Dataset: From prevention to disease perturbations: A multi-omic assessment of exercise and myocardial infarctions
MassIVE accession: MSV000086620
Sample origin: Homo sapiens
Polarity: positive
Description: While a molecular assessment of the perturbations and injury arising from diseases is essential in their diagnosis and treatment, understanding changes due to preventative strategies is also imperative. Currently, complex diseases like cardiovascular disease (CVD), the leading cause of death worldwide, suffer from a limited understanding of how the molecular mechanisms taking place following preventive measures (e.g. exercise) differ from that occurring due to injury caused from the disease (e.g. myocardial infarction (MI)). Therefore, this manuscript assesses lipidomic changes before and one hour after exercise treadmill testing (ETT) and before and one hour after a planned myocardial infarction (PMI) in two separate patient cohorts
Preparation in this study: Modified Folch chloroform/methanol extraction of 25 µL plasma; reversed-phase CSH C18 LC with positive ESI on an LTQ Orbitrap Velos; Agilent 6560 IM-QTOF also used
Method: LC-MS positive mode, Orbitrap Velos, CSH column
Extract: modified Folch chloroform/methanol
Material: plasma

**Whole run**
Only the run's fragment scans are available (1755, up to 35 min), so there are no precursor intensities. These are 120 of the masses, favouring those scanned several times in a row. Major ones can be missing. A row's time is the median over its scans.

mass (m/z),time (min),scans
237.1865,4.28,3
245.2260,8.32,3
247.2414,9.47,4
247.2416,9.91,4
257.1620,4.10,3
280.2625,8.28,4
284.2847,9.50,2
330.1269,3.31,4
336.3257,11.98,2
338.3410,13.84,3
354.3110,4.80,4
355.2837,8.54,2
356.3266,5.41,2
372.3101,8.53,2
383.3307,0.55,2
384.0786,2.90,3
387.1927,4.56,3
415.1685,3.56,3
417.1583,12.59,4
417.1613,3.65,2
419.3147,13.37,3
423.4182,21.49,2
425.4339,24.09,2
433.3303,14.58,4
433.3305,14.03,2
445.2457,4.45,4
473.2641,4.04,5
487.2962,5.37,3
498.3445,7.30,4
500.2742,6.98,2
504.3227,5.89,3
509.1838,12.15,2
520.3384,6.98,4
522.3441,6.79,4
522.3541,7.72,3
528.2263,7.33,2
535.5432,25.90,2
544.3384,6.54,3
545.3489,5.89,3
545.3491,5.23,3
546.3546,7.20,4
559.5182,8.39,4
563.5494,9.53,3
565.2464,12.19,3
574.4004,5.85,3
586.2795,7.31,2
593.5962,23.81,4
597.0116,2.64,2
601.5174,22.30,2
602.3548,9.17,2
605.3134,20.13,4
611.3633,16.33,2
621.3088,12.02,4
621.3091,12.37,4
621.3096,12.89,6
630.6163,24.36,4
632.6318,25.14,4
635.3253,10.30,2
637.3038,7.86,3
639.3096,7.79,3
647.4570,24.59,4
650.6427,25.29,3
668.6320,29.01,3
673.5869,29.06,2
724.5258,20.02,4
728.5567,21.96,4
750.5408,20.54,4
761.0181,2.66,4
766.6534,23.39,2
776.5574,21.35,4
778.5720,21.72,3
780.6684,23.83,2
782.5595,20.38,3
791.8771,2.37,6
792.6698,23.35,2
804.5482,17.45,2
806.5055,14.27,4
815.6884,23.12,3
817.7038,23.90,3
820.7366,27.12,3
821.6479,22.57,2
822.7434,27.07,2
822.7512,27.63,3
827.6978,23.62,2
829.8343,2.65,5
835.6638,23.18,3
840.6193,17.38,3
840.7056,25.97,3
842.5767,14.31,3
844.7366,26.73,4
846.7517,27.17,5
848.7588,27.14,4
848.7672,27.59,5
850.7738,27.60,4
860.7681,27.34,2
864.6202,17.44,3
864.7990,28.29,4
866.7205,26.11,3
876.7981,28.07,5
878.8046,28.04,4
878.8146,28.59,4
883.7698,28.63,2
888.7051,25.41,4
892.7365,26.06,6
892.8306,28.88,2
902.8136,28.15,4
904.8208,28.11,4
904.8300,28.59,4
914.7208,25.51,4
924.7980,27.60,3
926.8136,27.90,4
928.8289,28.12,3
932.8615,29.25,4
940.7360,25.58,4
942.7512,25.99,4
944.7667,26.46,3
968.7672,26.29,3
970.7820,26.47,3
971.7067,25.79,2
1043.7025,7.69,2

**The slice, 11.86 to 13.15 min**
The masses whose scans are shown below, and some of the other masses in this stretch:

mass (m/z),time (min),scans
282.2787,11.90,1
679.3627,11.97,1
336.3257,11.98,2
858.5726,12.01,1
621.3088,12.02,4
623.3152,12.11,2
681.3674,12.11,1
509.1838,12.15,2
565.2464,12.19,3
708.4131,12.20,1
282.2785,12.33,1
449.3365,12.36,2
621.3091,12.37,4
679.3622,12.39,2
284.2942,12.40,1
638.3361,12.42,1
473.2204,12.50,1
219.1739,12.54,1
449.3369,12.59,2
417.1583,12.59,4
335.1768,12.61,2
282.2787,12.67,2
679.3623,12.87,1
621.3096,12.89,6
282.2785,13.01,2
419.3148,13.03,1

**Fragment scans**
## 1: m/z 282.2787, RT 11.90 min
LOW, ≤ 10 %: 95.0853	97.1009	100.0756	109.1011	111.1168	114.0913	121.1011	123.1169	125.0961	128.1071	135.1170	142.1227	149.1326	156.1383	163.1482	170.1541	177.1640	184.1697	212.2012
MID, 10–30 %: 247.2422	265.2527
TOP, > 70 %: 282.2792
A weak lead: FA 18:1 amide, C18H35NO, [M+H]+. Estimated probability 0.61.
Annotated peaks:
  282.2792 C18H36NO+ (precursor)
  265.2527 C18H33O+
  247.2422 C18H31+
  212.2012 C13H26NO+
  184.1697 C11H22NO+
  170.1541 C10H20NO+
  156.1383 C9H18NO+
  149.1326 C11H17+
  142.1227 C8H16NO+
  135.1170 C10H15+
  128.1071 C7H14NO+
  125.0961 C8H13O+
  123.1169 C9H15+
  121.1011 C9H13+
  114.0913 C6H12NO+
  111.1168 C8H15+
  109.1011 C8H13+
  100.0756 C5H10NO+
  97.1009 C7H13+
  95.0853 C7H11+

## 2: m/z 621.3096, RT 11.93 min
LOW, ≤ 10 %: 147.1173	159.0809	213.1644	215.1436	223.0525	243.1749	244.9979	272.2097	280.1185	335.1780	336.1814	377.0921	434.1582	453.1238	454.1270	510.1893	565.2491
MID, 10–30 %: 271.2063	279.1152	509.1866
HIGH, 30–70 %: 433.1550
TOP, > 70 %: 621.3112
C33H51O7P2+; most likely C33H50O7P2 as [M+H]+. No structure assigned. Estimated probability 0.93. Likely class: Benzene and substituted derivatives.
Annotated peaks:
  621.3112 C33H51O7P2+ (precursor)
  565.2491 C29H43O7P2+
  509.1866 C25H35O7P2+
  453.1238 C21H27O7P2+
  433.1550 C19H31O7P2+
  377.0921 C15H23O7P2+
  279.1152 C15H20O3P+
  271.2063 C19H27O+
  244.9979 C5H11O7P2+
  243.1749 C17H23O+
  223.0525 C11H12O3P+
  215.1436 C15H19O+
  213.1644 C16H21+
  159.0809 C11H11O+
  147.1173 C11H15+

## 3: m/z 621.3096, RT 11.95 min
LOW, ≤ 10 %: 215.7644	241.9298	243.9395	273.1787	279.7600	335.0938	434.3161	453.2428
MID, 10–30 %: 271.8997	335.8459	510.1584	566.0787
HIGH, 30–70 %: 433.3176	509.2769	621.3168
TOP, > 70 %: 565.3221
The ion is C33H51O7P2+. This scan alone may not settle the call.

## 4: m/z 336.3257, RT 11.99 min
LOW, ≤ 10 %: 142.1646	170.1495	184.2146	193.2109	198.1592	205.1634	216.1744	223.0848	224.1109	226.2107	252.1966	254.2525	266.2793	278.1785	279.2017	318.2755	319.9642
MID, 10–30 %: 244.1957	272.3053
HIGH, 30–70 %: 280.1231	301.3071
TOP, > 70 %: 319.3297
Ion formula probably C22H42NO+. This scan alone may not settle the call. Some main peaks are unassigned, so the spectrum may be mixed.

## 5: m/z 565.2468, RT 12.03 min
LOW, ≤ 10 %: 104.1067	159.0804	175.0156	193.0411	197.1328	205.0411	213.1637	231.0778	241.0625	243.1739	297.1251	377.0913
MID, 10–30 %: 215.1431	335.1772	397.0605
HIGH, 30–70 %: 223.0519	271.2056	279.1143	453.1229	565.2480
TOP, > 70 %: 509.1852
Ion formula probably C29H43O7P2+. Estimated probability 0.58.
Annotated peaks:
  565.2480 C29H43O7P2+ (precursor)
  509.1852 C25H35O7P2+
  453.1229 C21H27O7P2+
  397.0605 C17H19O7P2+
  377.0913 C15H23O7P2+
  335.1772 C19H28O3P+
  297.1251 C15H22O4P+
  279.1143 C15H20O3P+
  271.2056 C19H27O+
  243.1739 C17H23O+
  241.0625 C11H14O4P+
  223.0519 C11H12O3P+
  215.1431 C15H19O+
  213.1637 C16H21+
  159.0804 C11H11O+

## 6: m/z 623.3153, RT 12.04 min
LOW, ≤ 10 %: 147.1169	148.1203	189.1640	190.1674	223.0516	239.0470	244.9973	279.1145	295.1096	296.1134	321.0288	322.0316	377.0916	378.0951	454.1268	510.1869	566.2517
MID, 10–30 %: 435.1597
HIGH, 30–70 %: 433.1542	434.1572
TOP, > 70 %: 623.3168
Ion formula probably C33H51O7P2+. What was isolated is the M+2 isotope of that ion.

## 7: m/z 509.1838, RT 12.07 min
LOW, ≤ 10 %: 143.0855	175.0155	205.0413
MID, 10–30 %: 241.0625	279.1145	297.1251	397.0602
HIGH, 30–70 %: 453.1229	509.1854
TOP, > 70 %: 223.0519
Reads as metal adduct ion. Estimated probability 0.66.

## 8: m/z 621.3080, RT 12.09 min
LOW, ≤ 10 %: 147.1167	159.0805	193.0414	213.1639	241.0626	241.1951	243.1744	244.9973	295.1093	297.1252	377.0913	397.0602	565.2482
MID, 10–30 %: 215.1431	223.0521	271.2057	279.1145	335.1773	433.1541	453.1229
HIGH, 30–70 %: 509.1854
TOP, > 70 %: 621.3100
C33H51O7P2+; most likely C33H50O7P2 as [M+H]+. No structure assigned. Estimated probability 0.96.
Annotated peaks:
  621.3100 C33H51O7P2+ (precursor)
  565.2482 C29H43O7P2+
  509.1854 C25H35O7P2+
  453.1229 C21H27O7P2+
  433.1541 C19H31O7P2+
  397.0602 C17H19O7P2+
  377.0913 C15H23O7P2+
  335.1773 C19H28O3P+
  297.1252 C15H22O4P+
  295.1093 C15H20O4P+
  279.1145 C15H20O3P+
  271.2057 C19H27O+
  244.9973 C5H11O7P2+
  243.1744 C17H23O+
  241.1951 C18H25+
  241.0626 C11H14O4P+
  223.0521 C11H12O3P+
  215.1431 C15H19O+
  213.1639 C16H21+
  159.0805 C11H11O+
  147.1167 C11H15+

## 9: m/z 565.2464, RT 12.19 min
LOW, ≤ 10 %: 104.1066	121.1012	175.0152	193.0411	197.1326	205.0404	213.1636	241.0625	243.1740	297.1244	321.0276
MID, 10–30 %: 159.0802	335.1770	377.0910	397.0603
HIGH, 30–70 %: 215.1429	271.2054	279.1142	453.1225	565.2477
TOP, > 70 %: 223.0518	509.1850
Ion formula probably C29H43O7P2+. Estimated probability 0.58.
Annotated peaks:
  565.2477 C29H43O7P2+ (precursor)
  509.1850 C25H35O7P2+
  453.1225 C21H27O7P2+
  397.0603 C17H19O7P2+
  377.0910 C15H23O7P2+
  335.1770 C19H28O3P+
  297.1244 C15H22O4P+
  279.1142 C15H20O3P+
  271.2054 C19H27O+
  243.1740 C17H23O+
  241.0625 C11H14O4P+
  223.0518 C11H12O3P+
  215.1429 C15H19O+
  213.1636 C16H21+
  159.0802 C11H11O+

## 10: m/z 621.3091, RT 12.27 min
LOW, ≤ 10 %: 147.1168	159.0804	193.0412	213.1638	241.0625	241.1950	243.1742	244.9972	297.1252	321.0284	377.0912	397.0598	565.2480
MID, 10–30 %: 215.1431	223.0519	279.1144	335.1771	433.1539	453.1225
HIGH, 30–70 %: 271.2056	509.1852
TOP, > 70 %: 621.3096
C33H51O7P2+; most likely C33H50O7P2 as [M+H]+. No structure assigned. Estimated probability 0.96. Likely class: Benzene and substituted derivatives.
Annotated peaks:
  621.3096 C33H51O7P2+ (precursor)
  565.2480 C29H43O7P2+
  509.1852 C25H35O7P2+
  453.1225 C21H27O7P2+
  433.1539 C19H31O7P2+
  397.0598 C17H19O7P2+
  377.0912 C15H23O7P2+
  335.1771 C19H28O3P+
  297.1252 C15H22O4P+
  279.1144 C15H20O3P+
  271.2056 C19H27O+
  243.1742 C17H23O+
  241.1950 C18H25+
  241.0625 C11H14O4P+
  223.0519 C11H12O3P+
  215.1431 C15H19O+
  213.1638 C16H21+
  159.0804 C11H11O+
  147.1168 C11H15+

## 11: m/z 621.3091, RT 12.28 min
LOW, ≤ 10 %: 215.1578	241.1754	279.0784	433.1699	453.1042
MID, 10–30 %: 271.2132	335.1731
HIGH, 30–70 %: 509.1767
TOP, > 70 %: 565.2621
The ion is C33H51O7P2+. This scan alone may not settle the call.

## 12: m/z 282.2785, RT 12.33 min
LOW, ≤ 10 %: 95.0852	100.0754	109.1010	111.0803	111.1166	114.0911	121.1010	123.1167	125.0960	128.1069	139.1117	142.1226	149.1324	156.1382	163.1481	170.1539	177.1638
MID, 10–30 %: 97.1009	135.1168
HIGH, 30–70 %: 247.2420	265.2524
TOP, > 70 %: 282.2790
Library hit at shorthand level: FA 18:1 amide | C18H35NO | [M+H]+. The chain is known only by its carbons and double bonds.
Annotated peaks:
  282.2790 C18H36NO+ (precursor)
  265.2524 C18H33O+
  247.2420 C18H31+
  170.1539 C10H20NO+
  156.1382 C9H18NO+
  149.1324 C11H17+
  142.1226 C8H16NO+
  139.1117 C9H15O+
  135.1168 C10H15+
  128.1069 C7H14NO+
  125.0960 C8H13O+
  123.1167 C9H15+
  121.1010 C9H13+
  114.0911 C6H12NO+
  111.1166 C8H15+
  111.0803 C7H11O+
  109.1010 C8H13+
  100.0754 C5H10NO+
  97.1009 C7H13+
  95.0852 C7H11+

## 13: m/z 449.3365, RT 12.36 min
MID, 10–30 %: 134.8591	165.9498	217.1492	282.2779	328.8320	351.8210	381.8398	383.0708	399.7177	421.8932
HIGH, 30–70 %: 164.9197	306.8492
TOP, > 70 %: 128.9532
Ion formula probably C26H45N2O4+. This scan alone may not settle the call.

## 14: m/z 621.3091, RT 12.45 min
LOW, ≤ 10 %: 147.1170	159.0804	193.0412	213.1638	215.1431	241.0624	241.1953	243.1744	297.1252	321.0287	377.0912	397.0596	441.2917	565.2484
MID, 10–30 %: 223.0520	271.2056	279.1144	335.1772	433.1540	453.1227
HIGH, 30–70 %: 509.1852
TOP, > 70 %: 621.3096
C33H51O7P2+; most likely C33H50O7P2 as [M+H]+. No structure assigned. Estimated probability 0.96. Likely class: Benzene and substituted derivatives.
Annotated peaks:
  621.3096 C33H51O7P2+ (precursor)
  565.2484 C29H43O7P2+
  509.1852 C25H35O7P2+
  453.1227 C21H27O7P2+
  433.1540 C19H31O7P2+
  397.0596 C17H19O7P2+
  377.0912 C15H23O7P2+
  335.1772 C19H28O3P+
  321.0287 C11H15O7P2+
  297.1252 C15H22O4P+
  279.1144 C15H20O3P+
  271.2056 C19H27O+
  243.1744 C17H23O+
  241.1953 C18H25+
  223.0520 C11H12O3P+
  215.1431 C15H19O+
  213.1638 C16H21+
  159.0804 C11H11O+
  147.1170 C11H15+

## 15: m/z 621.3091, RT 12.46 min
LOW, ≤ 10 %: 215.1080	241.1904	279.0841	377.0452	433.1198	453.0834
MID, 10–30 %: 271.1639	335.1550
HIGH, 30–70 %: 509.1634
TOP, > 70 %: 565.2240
The ion is C33H51O7P2+. This scan alone may not settle the call. Some main peaks are unassigned, so the spectrum may be mixed.

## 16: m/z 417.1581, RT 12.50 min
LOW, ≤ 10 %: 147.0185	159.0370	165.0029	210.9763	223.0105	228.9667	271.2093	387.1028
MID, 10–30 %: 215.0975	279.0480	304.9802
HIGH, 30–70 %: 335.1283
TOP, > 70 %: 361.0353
Ion formula probably C19H31O6P2+. This scan alone may not settle the call. Some main peaks are unassigned, so the spectrum may be mixed.

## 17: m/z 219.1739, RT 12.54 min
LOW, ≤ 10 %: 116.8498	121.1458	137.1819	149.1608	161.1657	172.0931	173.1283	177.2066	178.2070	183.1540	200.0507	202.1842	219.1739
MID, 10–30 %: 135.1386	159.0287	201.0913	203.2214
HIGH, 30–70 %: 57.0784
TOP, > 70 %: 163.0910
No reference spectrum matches. No formula scored well.

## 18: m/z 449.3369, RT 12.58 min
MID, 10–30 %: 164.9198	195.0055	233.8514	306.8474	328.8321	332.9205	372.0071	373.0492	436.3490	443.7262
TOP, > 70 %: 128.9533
Ion formula probably C26H45N2O4+. This scan alone may not settle the call.

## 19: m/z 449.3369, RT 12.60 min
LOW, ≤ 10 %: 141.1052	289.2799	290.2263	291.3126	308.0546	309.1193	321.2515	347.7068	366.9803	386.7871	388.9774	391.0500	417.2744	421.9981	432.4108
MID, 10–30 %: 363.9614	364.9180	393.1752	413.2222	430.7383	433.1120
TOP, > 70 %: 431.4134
Ion formula probably C26H45N2O4+. This scan alone may not settle the call. Some main peaks are unassigned, so the spectrum may be mixed.

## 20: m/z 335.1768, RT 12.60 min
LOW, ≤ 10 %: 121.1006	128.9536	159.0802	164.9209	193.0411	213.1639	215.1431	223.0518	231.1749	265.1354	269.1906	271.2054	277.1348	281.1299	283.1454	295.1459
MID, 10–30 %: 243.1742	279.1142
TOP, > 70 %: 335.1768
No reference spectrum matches. Ranked ion formulas (unconfirmed): C20H28ClO2+ 0.13. Neutral losses: C4H8 to 279.1142.

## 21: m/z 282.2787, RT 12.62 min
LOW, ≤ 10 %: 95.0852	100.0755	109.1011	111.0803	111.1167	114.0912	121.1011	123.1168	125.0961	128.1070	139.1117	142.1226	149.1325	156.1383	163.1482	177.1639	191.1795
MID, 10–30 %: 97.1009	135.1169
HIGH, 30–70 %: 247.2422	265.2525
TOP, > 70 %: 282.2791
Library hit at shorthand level: FA 18:1 amide | C18H35NO | [M+H]+.
Annotated peaks:
  282.2791 C18H36NO+ (precursor)
  265.2525 C18H33O+
  247.2422 C18H31+
  156.1383 C9H18NO+
  149.1325 C11H17+
  142.1226 C8H16NO+
  139.1117 C9H15O+
  135.1169 C10H15+
  128.1070 C7H14NO+
  125.0961 C8H13O+
  123.1168 C9H15+
  121.1011 C9H13+
  114.0912 C6H12NO+
  111.1167 C8H15+
  111.0803 C7H11O+
  109.1011 C8H13+
  100.0755 C5H10NO+
  97.1009 C7H13+
  95.0852 C7H11+

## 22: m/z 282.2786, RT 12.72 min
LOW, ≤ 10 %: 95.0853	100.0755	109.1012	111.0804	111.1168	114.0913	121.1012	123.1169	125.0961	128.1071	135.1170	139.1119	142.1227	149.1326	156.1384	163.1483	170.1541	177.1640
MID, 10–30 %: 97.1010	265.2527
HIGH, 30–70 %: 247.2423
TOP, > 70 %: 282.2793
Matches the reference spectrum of FA 18:1 amide: C18H35NO, ion [M+H]+.
Annotated peaks:
  282.2793 C18H36NO+ (precursor)
  265.2527 C18H33O+
  247.2423 C18H31+
  170.1541 C10H20NO+
  156.1384 C9H18NO+
  149.1326 C11H17+
  142.1227 C8H16NO+
  139.1119 C9H15O+
  135.1170 C10H15+
  128.1071 C7H14NO+
  125.0961 C8H13O+
  123.1169 C9H15+
  121.1012 C9H13+
  114.0913 C6H12NO+
  111.1168 C8H15+
  111.0804 C7H11O+
  109.1012 C8H13+
  100.0755 C5H10NO+
  97.1010 C7H13+
  95.0853 C7H11+

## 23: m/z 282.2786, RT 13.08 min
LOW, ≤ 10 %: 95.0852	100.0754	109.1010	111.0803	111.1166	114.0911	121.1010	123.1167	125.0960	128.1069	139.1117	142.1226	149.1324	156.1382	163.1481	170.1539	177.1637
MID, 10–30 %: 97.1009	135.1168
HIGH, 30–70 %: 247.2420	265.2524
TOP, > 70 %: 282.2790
[M+H]+ of FA 18:1 amide, C18H35NO; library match, given at the level the spectrum supports. The chain is known only by its carbons and double bonds. Compound class: fatty acid amide.
Annotated peaks:
  282.2790 C18H36NO+ (precursor)
  265.2524 C18H33O+
  247.2420 C18H31+
  170.1539 C10H20NO+
  156.1382 C9H18NO+
  149.1324 C11H17+
  142.1226 C8H16NO+
  139.1117 C9H15O+
  135.1168 C10H15+
  128.1069 C7H14NO+
  125.0960 C8H13O+
  123.1167 C9H15+
  121.1010 C9H13+
  114.0911 C6H12NO+
  111.1166 C8H15+
  111.0803 C7H11O+
  109.1010 C8H13+
  100.0754 C5H10NO+
  97.1009 C7H13+
  95.0852 C7H11+

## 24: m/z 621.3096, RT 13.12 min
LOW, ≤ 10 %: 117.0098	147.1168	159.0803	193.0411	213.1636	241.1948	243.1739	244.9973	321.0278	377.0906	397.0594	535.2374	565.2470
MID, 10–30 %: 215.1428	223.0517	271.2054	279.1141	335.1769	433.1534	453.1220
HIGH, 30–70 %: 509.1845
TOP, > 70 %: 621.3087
C33H51O7P2+; most likely C33H50O7P2 as [M+H]+. No structure assigned. Estimated probability 0.96. Likely class: Benzene and substituted derivatives.
Annotated peaks:
  621.3087 C33H51O7P2+ (precursor)
  565.2470 C29H43O7P2+
  535.2374 C28H41O6P2+
  509.1845 C25H35O7P2+
  453.1220 C21H27O7P2+
  433.1534 C19H31O7P2+
  397.0594 C17H19O7P2+
  377.0906 C15H23O7P2+
  335.1769 C19H28O3P+
  321.0278 C11H15O7P2+
  279.1141 C15H20O3P+
  271.2054 C19H27O+
  244.9973 C5H11O7P2+
  243.1739 C17H23O+
  241.1948 C18H25+
  223.0517 C11H12O3P+
  215.1428 C15H19O+
  213.1636 C16H21+
  159.0803 C11H11O+
  147.1168 C11H15+

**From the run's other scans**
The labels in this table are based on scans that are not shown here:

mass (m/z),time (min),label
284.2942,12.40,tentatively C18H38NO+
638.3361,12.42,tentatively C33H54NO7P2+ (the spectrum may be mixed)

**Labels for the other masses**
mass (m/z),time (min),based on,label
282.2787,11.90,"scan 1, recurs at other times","tentatively FA 18:1 amide, C18H35NO [M+H]+, usually a lab contaminant (perhaps background, or a peak's tail)"
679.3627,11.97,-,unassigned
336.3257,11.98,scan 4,tentatively C22H42NO+ (the spectrum may be mixed)
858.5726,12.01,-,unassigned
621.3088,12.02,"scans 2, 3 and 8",probably C33H50O7P2 [M+H]+
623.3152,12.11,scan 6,perhaps an isotope peak of C33H51O7P2+
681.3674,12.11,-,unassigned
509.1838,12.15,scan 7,probably a metal adduct ion
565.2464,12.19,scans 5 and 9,tentatively C29H43O7P2+
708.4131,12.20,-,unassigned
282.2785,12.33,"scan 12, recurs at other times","putatively FA 18:1 amide, C18H35NO [M+H]+, usually a lab contaminant (perhaps background, or a peak's tail)"
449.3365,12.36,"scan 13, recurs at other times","tentatively C26H45N2O4+ (perhaps background, or a peak's tail)"
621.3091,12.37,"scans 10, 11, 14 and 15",probably C33H50O7P2 [M+H]+
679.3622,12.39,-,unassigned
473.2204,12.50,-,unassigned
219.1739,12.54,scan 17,unassigned
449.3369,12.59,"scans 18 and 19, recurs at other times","tentatively C26H45N2O4+ (perhaps background, or a peak's tail)"
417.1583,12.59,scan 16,tentatively C19H31O6P2+ (the spectrum may be mixed)
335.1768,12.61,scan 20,unassigned
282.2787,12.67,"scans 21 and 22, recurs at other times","putatively FA 18:1 amide, C18H35NO [M+H]+, usually a lab contaminant (perhaps background, or a peak's tail)"
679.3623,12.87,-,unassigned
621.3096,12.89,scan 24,probably C33H50O7P2 [M+H]+
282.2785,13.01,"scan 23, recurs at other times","putatively FA 18:1 amide, C18H35NO [M+H]+, usually a lab contaminant (perhaps background, or a peak's tail)"
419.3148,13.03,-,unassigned